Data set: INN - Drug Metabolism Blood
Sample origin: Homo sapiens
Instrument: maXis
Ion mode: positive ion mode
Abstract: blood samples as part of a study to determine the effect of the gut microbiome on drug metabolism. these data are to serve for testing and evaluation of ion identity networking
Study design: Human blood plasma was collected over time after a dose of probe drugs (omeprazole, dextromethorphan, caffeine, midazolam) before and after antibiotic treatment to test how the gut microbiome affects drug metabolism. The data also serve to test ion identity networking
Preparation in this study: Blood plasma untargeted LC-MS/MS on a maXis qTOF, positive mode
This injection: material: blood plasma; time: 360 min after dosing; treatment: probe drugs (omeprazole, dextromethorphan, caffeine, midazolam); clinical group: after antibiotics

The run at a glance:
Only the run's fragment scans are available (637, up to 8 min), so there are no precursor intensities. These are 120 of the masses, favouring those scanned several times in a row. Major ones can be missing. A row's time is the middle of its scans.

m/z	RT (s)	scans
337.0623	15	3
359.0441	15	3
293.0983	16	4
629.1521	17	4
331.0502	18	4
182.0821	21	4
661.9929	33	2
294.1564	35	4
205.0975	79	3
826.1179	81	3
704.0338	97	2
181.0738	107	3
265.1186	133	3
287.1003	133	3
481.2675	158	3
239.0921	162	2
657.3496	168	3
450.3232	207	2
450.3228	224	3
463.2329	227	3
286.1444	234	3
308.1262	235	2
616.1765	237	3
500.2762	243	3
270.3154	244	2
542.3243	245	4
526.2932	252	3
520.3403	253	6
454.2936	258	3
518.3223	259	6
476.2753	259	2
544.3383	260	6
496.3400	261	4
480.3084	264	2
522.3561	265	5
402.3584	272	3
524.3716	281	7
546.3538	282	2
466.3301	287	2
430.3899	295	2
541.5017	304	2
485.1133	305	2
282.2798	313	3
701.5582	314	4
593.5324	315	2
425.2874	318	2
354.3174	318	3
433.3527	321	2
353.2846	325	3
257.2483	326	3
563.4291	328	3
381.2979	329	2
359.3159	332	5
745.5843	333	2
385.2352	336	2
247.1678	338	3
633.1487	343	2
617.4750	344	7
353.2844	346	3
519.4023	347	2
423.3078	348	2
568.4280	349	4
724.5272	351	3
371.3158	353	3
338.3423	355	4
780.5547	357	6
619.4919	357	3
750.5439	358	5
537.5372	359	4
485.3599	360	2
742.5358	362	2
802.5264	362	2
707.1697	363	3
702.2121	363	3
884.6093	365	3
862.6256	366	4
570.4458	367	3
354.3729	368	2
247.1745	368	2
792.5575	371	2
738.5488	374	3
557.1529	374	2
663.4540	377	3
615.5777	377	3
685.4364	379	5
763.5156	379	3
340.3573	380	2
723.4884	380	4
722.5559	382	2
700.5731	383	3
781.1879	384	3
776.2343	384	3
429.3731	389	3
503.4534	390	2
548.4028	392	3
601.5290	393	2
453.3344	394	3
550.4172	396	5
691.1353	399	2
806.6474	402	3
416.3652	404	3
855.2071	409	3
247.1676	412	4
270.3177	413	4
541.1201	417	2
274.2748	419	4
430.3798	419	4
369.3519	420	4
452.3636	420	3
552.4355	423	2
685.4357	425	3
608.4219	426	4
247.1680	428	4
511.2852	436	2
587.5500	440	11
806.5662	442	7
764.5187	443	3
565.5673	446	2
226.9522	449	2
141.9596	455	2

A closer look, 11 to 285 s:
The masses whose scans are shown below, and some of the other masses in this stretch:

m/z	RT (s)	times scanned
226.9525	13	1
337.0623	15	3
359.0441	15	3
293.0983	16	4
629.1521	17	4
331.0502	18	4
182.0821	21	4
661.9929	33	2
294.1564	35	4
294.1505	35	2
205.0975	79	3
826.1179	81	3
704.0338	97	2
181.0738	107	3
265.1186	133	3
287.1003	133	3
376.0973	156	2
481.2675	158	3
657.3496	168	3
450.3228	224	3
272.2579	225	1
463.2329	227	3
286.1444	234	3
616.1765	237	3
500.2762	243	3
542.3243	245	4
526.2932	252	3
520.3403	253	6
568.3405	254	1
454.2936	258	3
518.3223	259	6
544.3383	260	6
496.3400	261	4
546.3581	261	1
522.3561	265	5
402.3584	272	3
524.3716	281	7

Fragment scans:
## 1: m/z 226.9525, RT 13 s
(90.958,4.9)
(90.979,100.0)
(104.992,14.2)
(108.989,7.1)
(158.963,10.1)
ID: Likely salt cluster ion. Estimated probability 0.97.

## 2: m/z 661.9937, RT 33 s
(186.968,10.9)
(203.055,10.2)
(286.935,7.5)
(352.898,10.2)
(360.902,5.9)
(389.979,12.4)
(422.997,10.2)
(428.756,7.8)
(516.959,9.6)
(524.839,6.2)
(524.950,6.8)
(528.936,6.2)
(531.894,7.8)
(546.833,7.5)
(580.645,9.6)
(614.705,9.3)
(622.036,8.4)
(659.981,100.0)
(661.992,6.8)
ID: Likely inorganic or metal-containing ion. Estimated probability 0.65.

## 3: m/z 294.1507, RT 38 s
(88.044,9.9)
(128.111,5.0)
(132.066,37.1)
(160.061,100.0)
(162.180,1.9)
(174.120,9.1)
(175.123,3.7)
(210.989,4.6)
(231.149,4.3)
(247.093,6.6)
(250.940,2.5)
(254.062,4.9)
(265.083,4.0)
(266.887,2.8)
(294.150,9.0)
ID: Low-mass fragments fit 160.061 C6H10NO4+.

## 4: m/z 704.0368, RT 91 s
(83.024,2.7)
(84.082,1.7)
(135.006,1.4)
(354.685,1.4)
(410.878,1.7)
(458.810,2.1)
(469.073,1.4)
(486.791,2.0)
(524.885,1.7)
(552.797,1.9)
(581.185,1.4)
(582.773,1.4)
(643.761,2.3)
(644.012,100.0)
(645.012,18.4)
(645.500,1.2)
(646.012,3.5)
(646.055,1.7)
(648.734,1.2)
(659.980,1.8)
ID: Formula C19H22F3N5O16S ([M+K]+), rings plus double bonds: 10. No structure assigned.
Annotated peaks:
644.012 C17H19F2KN4O16S+•
645.012 C16H18F2KN5O16S+•

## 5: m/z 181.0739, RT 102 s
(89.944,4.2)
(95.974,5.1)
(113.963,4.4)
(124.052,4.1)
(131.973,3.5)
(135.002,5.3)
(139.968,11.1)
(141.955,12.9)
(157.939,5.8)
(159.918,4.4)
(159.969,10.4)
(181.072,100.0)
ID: Likely inorganic or metal-containing ion. This scan alone may not settle the call. Estimated probability 0.78.

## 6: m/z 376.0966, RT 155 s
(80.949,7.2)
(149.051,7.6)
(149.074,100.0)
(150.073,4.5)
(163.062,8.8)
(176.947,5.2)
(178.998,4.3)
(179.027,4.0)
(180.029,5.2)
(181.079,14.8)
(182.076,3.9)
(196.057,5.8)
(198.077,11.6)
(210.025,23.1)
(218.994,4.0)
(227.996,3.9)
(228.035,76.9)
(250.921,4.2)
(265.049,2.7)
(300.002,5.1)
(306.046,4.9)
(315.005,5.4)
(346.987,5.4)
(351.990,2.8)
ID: Ion formula probably C17H18N3O5S+. This scan alone may not settle the call.

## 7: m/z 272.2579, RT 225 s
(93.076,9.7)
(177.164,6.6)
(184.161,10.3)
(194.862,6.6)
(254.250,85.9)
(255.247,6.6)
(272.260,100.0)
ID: Ion formula C16H34NO2+; adduct and structure open. Estimated probability 0.97.
Structure candidates for C16H33NO2 [M+H]+, most likely first:
3-dehydrohexadecasphinganine, CCCCCCCCCCCCCC(=O)C(N)CO (11%)
not listed (89%)
Annotated peaks:
177.164 C13H21+
254.250 C16H32NO+ (loss of H2O)
272.260 C16H34NO2+ (precursor)

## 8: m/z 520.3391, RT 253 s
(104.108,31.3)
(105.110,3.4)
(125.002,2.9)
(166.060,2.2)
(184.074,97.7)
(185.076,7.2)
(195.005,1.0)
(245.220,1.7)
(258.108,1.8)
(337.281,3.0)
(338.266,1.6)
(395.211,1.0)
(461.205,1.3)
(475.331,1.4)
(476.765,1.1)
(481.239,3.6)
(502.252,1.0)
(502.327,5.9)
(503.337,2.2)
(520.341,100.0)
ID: LPC 18:2, C26H50NO7P, [M+H]+; lysophosphatidylcholine by its class-specific fragments.
Annotated peaks:
104.108 C5H14NO+
184.074 C5H15NO4P+
520.341 C26H51NO7P+ (precursor)

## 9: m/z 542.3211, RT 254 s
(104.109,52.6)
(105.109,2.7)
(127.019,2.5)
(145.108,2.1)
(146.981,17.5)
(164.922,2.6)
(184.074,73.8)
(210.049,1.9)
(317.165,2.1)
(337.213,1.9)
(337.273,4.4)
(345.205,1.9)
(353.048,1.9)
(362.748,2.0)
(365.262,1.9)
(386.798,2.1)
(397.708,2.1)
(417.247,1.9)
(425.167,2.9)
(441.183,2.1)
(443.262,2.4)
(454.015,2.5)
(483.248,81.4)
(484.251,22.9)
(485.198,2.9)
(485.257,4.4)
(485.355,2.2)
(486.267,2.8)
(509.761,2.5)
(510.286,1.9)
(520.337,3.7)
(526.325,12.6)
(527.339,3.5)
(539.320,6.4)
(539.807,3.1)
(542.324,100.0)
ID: Ion formula C26H50NNaO7P+; adduct and structure open. Another ion of the same compound would help confirm this.

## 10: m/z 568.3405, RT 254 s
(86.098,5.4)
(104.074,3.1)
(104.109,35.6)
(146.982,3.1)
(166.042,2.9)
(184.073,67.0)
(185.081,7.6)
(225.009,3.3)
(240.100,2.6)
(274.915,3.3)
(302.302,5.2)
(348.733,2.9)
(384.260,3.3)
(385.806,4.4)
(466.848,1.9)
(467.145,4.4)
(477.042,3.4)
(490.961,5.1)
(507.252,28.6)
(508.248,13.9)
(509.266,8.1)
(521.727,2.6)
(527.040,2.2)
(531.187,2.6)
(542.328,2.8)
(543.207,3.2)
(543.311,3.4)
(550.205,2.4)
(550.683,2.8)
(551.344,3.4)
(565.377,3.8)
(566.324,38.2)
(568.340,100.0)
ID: Ion formula C30H51NO7P+; adduct and structure open. This scan alone may not settle the call.

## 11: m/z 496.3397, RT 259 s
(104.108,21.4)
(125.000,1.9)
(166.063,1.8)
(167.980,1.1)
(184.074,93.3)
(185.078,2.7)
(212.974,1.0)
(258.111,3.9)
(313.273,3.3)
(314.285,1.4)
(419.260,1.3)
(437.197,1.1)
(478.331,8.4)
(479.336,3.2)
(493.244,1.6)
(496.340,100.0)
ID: Fragments are those of a lysophosphatidylcholine. Mass fits LPC 16:0, C24H50NO7P, as [M+H]+. Branching and the place of the chain on the backbone are not determined.
Annotated peaks:
104.108 C5H14NO+
184.074 C5H15NO4P+
258.111 C8H21NO6P+
478.331 C24H49NO6P+ (loss of H2O)
496.340 C24H51NO7P+ (precursor)

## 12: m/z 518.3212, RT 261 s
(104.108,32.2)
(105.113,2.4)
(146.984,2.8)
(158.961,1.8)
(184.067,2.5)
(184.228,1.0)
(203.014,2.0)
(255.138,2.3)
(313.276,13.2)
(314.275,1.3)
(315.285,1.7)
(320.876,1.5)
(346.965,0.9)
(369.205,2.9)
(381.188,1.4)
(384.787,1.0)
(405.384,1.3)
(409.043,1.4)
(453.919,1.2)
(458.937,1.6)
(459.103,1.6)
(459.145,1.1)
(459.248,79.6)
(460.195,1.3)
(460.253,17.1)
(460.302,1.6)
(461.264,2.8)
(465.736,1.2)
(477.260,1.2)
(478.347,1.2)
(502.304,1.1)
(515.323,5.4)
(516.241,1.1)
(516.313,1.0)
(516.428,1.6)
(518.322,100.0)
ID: Comes out with scan 11, and the two masses fit one molecule, C24H50NO7P, as [M+H]+ there and [M+Na]+ here. So this ion is probably C24H50NNaO7P+.

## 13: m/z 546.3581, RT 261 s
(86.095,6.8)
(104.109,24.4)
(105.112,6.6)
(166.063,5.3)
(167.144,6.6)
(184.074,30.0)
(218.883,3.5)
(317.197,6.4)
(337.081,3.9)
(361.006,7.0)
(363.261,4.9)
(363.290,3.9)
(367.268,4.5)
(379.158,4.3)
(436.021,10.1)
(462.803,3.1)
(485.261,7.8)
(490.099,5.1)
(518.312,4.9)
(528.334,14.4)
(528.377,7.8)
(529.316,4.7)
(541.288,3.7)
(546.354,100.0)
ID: [M+H]+ of LPC 20:3, C28H52NO7P (rule-based lipid annotation).
Annotated peaks:
166.063 C5H13NO3P+
167.144 C11H19O+
184.074 C5H15NO4P+
363.290 C23H39O3+
546.354 C28H53NO7P+ (precursor)

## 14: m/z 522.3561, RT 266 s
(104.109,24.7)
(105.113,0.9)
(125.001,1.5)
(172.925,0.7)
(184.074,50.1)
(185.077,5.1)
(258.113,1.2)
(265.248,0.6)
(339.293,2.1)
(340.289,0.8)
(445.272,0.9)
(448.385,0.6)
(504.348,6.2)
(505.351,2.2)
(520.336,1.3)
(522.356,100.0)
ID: Fragments are those of a lysophosphatidylcholine. Mass fits LPC 18:1, C26H52NO7P, as [M+H]+.
Annotated peaks:
184.074 C5H15NO4P+
504.348 C26H51NO6P+ (loss of H2O)
522.356 C26H53NO7P+ (precursor)

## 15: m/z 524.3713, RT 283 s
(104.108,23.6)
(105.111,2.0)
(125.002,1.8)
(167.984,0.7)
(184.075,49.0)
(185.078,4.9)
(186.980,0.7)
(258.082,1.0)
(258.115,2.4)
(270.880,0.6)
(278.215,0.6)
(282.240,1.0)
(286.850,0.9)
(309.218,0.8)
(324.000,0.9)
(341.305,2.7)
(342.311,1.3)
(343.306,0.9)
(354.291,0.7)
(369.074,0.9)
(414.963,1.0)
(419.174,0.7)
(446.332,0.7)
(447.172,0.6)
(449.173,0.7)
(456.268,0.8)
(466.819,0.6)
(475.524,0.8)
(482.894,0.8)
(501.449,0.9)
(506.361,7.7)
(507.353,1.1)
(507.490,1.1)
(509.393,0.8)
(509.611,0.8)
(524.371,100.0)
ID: Lipid: LPC 18:0 (C26H54NO7P, [M+H]+). The spectrum gives chain length, not branching or attachment site.
Annotated peaks:
104.108 C5H14NO+
184.075 C5H15NO4P+
341.305 C21H41O3+
506.361 C26H53NO6P+ (loss of H2O)
524.371 C26H55NO7P+ (precursor)

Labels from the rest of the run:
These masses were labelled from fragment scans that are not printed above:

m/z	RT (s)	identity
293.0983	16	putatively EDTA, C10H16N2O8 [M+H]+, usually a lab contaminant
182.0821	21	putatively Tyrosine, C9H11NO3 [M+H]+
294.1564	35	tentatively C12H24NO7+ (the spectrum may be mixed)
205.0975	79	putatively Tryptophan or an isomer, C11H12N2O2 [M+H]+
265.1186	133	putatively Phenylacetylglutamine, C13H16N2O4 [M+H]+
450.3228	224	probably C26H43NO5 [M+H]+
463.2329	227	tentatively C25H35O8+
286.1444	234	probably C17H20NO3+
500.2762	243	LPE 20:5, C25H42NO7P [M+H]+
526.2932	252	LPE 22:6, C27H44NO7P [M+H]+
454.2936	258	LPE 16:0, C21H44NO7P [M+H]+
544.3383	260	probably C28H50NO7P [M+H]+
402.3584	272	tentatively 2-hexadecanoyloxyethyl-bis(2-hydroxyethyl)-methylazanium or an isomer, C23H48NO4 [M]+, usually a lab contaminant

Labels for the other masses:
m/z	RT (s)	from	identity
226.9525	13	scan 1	probably a salt cluster ion
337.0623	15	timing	probably [M+2Na-H]+ of the molecule that gives 293.0983 (putatively EDTA), usually a lab contaminant
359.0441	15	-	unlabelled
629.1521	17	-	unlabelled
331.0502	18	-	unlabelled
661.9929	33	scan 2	probably an inorganic or metal-containing ion
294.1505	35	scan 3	unlabelled
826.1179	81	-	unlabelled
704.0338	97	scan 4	probably C19H22F3N5O16S [M+K]+
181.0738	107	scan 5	probably an inorganic or metal-containing ion
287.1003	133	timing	probably [M+Na]+ of the molecule that gives 265.1186 (putatively Phenylacetylglutamine)
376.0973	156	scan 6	tentatively C17H18N3O5S+
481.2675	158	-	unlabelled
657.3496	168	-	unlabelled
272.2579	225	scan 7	C16H34NO2+
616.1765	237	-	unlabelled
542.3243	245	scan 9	probably C26H50NNaO7P+
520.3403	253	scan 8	LPC 18:2, C26H50NO7P [M+H]+
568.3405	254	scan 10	probably C30H51NO7P+
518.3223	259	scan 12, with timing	probably [M+Na]+ of the molecule that gives 496.3400 (LPC 16:0)
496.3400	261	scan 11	LPC 16:0, C24H50NO7P [M+H]+
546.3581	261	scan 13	LPC 20:3, C28H52NO7P [M+H]+
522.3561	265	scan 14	LPC 18:1, C26H52NO7P [M+H]+
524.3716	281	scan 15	LPC 18:0, C26H54NO7P [M+H]+

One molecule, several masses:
- At 16 s, 2 masses probably come from one molecule, putatively EDTA (C10H16N2O8), usually a lab contaminant: 293.0983 [M+H]+ and 337.0623 [M+2Na-H]+.
- At 133 s, 2 masses probably come from one molecule, putatively Phenylacetylglutamine (C13H16N2O4): 265.1186 [M+H]+ and 287.1003 [M+Na]+.
- At 261 s, 2 masses probably come from one molecule, LPC 16:0 (C24H50NO7P): 496.3400 [M+H]+ and 518.3223 [M+Na]+.